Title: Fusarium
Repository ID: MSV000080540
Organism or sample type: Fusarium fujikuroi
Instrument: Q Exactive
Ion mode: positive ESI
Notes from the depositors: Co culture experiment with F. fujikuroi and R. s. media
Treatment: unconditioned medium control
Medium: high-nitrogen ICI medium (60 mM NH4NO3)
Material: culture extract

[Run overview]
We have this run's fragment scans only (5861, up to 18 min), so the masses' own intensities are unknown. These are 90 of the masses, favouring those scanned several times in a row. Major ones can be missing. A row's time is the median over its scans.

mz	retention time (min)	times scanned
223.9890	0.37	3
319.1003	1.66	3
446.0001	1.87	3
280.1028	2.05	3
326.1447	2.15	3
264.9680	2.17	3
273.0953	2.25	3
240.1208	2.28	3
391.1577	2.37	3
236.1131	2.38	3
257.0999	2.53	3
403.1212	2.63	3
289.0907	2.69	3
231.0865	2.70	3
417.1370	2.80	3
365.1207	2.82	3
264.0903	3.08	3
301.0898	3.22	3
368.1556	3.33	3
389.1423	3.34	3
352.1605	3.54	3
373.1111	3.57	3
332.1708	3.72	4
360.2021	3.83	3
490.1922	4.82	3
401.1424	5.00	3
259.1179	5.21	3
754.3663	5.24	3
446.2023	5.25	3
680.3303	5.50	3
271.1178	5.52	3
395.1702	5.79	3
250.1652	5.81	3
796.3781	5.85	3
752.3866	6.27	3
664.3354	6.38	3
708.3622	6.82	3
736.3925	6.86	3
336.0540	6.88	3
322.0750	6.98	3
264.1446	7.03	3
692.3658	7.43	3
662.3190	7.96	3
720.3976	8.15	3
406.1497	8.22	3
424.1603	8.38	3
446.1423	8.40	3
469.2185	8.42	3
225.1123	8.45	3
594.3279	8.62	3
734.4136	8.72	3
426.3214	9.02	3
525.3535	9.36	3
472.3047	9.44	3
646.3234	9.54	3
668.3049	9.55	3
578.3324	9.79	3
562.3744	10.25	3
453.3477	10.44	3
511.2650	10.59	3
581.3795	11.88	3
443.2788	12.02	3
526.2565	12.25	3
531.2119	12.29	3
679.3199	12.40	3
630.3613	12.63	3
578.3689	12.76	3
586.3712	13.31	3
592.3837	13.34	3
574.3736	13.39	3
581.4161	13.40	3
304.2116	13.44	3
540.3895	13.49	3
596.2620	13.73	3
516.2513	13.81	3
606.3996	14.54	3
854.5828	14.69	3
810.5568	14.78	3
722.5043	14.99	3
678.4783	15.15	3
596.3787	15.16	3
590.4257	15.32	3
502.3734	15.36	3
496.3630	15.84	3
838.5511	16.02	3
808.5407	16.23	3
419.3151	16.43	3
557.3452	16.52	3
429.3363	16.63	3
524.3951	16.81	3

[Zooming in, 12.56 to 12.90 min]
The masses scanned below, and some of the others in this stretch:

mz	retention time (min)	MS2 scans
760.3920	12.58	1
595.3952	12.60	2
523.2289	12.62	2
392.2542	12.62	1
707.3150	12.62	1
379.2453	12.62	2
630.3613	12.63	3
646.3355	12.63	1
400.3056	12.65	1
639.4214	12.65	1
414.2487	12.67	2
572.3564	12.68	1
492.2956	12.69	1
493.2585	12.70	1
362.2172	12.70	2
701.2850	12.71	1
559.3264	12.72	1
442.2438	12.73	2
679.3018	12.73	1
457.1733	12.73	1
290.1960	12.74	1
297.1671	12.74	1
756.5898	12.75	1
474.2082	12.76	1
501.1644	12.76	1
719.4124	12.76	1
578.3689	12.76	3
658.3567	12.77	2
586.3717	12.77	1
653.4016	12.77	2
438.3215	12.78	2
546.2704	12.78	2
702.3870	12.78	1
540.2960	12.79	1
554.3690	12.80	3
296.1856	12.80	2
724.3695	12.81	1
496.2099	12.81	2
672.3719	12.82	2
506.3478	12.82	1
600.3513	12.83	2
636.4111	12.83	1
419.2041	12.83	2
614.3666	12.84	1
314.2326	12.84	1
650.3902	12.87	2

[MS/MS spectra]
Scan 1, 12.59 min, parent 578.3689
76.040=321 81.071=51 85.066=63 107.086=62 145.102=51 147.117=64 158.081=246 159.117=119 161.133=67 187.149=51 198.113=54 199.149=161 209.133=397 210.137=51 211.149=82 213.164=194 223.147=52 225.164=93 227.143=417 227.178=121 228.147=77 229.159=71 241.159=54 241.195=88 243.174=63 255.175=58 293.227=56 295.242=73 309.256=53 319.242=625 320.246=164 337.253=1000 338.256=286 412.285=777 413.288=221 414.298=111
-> C32H52NO8+; most likely C32H51NO8 as [M+H]+. No structure assigned.

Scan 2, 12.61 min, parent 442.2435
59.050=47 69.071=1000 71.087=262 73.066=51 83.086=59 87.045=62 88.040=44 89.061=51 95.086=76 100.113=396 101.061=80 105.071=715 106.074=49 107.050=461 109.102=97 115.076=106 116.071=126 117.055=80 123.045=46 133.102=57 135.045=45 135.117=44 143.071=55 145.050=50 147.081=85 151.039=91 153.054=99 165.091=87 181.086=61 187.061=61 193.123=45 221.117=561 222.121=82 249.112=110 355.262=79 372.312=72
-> Tentative composition C22H36NO8+.

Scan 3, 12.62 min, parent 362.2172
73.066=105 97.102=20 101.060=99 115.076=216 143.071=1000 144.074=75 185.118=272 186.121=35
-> C17H32NO7+; most likely C17H28O7 as [M+NH4]+. No structure assigned.

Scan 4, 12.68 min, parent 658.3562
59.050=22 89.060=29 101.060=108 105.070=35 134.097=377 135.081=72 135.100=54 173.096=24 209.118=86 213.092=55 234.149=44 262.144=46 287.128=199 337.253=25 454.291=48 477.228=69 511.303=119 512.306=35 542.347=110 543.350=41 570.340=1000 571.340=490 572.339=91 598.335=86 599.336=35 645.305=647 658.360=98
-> The ion is C34H53NNaO10+. Another ion of the same compound would help confirm this.

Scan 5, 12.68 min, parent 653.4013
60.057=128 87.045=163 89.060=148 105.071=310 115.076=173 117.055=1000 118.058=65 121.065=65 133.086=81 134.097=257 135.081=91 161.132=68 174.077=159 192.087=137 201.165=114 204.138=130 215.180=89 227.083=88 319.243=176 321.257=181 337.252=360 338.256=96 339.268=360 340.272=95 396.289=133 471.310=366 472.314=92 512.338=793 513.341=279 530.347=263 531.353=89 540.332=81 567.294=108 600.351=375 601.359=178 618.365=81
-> By mass alone: 134.097 C9H12N+, 117.055 C5H9O3+, 115.076 C6H11O2+, 105.071 C8H9+, 87.045 C4H7O2+.

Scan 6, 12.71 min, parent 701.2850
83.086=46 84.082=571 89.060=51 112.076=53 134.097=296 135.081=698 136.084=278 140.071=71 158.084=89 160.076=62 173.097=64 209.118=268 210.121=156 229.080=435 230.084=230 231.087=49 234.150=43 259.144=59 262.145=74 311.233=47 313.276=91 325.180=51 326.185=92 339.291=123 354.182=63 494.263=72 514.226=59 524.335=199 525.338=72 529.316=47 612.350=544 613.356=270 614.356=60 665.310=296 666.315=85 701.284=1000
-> Mass differences fit HCl to 665.310. By mass alone: 135.081 C9H11O+, 134.097 C9H12N+, 112.076 C6H10NO+, 89.060 C4H9O2+, 84.082 C5H10N+. Often a marker: 84.082 (lysine or pipecolate immonium); isomers are possible.

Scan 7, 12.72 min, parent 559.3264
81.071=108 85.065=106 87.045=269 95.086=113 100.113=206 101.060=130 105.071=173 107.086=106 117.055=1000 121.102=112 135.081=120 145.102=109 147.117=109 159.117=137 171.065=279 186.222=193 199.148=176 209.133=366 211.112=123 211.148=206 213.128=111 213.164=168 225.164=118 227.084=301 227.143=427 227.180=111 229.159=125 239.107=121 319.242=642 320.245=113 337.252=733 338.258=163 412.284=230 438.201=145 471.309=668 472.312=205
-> By mass alone: 159.117 C12H15+, 117.055 C5H9O3+, 105.071 C8H9+, 100.113 C6H14N+, 87.045 C4H7O2+.

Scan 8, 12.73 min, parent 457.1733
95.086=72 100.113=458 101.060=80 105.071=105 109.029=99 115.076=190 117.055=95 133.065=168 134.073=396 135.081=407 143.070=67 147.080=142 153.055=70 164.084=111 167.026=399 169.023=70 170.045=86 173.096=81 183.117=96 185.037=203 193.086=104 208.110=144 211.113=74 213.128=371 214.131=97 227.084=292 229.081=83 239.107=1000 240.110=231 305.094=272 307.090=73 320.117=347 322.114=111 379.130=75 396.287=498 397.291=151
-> By mass alone: 135.081 C9H11O+, 115.076 C6H11O2+, 109.029 C6H5O2+, 105.071 C8H9+, 100.113 C6H14N+.

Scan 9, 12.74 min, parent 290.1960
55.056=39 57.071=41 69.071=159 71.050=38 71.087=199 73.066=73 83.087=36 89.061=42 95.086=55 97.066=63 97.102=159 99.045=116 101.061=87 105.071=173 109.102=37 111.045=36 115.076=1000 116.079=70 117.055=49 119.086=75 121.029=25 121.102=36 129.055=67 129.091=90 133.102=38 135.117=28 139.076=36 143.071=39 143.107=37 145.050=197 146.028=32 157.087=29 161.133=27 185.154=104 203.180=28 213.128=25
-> C14H28NO5+; most likely C14H24O5 as [M+NH4]+. No structure assigned.

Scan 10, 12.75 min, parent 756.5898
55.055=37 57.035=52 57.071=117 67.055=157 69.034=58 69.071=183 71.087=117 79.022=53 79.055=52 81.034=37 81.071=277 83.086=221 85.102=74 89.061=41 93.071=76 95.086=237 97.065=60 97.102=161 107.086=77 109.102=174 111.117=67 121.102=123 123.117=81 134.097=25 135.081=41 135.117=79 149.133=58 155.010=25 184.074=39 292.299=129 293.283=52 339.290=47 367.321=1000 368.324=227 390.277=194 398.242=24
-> C43H83NO7P+; most likely C43H82NO7P as [M+H]+. No structure assigned. Likely class: Glycerophospholipids.

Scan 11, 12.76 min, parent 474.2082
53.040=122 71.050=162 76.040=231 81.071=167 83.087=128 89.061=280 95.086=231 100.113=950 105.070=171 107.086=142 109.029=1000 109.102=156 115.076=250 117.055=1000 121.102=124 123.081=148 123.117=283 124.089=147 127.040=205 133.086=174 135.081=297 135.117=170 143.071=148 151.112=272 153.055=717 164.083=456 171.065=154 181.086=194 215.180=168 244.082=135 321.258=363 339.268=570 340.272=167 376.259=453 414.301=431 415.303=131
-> By mass alone: 135.081 C9H11O+, 123.117 C9H15+, 117.055 C5H9O3+, 109.029 C6H5O2+, 100.113 C6H14N+. Ranked ion formulas (unconfirmed): C20H32N3O10+, score 0.23; C21H36N3O5S2+, score 0.15.

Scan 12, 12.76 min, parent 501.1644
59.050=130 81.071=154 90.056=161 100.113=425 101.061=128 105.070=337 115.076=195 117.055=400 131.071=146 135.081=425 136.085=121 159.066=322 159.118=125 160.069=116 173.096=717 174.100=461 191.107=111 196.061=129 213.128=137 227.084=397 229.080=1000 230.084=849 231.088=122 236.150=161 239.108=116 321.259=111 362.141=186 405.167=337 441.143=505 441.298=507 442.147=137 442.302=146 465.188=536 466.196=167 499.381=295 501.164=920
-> Mass differences fit HCl to 465.188, C2H4O2 to 441.143. The ion is C25H31ClNaO7+. Likely class: Benzene and substituted derivatives. Another ion of the same compound would help confirm this.

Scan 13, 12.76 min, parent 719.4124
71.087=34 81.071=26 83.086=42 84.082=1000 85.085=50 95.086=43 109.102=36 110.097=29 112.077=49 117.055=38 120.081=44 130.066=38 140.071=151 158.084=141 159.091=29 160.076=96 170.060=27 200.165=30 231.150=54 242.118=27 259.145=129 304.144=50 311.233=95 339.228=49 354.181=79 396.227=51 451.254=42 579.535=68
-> Tentative composition C39H55N6O7+.

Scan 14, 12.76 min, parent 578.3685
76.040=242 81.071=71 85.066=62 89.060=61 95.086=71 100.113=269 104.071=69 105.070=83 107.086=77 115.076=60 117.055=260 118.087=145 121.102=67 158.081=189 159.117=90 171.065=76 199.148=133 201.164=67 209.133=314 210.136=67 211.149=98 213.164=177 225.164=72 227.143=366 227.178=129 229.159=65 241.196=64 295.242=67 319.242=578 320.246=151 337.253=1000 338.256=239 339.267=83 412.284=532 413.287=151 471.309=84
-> C32H52NO8+; most likely C32H51NO8 as [M+H]+. No structure assigned.

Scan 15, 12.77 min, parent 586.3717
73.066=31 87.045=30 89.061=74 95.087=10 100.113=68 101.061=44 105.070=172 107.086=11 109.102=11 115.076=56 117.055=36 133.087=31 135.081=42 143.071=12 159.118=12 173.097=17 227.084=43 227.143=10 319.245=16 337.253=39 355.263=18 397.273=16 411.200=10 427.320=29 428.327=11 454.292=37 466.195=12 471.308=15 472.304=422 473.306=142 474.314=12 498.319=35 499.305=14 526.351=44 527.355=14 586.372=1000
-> Mass differences fit C2H4O2 to 526.351. By mass alone: 115.076 C6H11O2+, 105.070 C8H9+, 101.061 C5H9O2+, 100.113 C6H14N+, 89.061 C4H9O2+. Often a marker: 89.061 (polyethylene glycol unit); isomers are possible. Ranked ion formulas (unconfirmed): C27H57NO10P+, score 0.20.

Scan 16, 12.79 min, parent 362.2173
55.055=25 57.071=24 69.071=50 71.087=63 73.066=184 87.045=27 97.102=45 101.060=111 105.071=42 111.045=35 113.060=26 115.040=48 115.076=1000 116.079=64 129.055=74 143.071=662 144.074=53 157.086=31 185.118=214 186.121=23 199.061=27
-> C17H32NO7+; most likely C17H28O7 as [M+NH4]+. No structure assigned.

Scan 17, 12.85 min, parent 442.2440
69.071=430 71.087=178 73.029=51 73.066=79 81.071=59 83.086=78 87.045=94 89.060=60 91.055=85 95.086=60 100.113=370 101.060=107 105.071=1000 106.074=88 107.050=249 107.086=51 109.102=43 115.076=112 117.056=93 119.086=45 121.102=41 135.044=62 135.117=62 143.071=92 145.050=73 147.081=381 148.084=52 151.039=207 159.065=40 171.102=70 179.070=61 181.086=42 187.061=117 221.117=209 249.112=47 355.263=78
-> Tentative composition C22H36NO8+.

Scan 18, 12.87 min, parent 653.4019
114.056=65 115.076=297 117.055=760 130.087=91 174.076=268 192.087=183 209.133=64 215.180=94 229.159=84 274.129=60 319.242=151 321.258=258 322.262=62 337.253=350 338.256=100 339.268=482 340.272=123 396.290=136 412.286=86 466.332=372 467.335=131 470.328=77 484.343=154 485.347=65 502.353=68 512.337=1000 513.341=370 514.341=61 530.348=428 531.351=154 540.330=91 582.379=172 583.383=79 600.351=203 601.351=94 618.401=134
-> By mass alone: 130.087 C6H12NO2+, 117.055 C5H9O3+, 115.076 C6H11O2+, 114.056 C5H8NO2+. Ranked ion formulas (unconfirmed): C34H57N2O10+, score 0.09.

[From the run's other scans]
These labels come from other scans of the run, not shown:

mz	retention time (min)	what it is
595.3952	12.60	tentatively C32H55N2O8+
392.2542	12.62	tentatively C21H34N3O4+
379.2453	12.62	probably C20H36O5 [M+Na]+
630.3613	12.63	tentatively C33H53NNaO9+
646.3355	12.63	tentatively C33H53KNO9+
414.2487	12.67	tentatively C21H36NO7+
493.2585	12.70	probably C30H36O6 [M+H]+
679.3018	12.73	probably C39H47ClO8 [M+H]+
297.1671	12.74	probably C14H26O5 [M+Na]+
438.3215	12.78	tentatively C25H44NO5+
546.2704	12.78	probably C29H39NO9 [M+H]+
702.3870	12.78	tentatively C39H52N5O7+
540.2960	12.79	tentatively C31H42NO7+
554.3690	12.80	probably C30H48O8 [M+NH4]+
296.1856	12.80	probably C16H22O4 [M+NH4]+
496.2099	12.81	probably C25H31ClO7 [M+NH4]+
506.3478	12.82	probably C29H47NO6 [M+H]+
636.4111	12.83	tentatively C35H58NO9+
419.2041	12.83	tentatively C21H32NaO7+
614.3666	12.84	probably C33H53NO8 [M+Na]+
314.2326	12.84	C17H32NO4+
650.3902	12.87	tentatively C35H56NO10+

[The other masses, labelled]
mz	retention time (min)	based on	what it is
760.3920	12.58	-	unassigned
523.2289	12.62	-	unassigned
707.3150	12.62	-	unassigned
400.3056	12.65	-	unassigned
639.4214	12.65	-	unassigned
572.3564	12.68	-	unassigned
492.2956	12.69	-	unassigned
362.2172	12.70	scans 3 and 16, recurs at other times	probably C17H28O7 [M+NH4]+ (perhaps background, or a peak's tail)
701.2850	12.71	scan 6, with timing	probably [M+Na]+ of the molecule that gives 679.3018 (C39H47ClO8)
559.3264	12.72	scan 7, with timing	probably [M+Na]+ of the molecule that gives 554.3690 (C30H48O8)
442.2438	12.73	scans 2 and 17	tentatively C22H36NO8+
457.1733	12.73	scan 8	unassigned
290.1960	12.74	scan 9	probably C14H24O5 [M+NH4]+
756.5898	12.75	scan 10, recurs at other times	probably C43H82NO7P [M+H]+ (perhaps background, or a peak's tail)
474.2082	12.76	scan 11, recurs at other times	unassigned (perhaps background, or a peak's tail)
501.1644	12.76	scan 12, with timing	probably [M+Na]+ of the molecule that gives 496.2099 (C25H31ClO7)
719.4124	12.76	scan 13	tentatively C39H55N6O7+
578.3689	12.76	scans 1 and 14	probably C32H51NO8 [M+H]+
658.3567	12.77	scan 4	probably C34H53NNaO10+
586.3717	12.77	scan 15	unassigned
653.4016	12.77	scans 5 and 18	unassigned
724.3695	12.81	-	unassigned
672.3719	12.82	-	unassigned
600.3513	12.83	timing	probably [M+Na]+ of the molecule that gives 578.3689 (C32H51NO8)

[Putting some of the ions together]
- At 12.73 min, 2 masses probably come from one molecule, C39H47ClO8: 679.3018 [M+H]+ and 701.2850 [M+Na]+.
- At 12.76 min, 2 masses probably come from one molecule, C32H51NO8: 578.3689 [M+H]+ and 600.3513 [M+Na]+.
- At 12.80 min, 2 masses probably come from one molecule, C30H48O8: 554.3690 [M+NH4]+ and 559.3264 [M+Na]+.
- At 12.81 min, 2 masses probably come from one molecule, C25H31ClO7: 496.2099 [M+NH4]+ and 501.1644 [M+Na]+.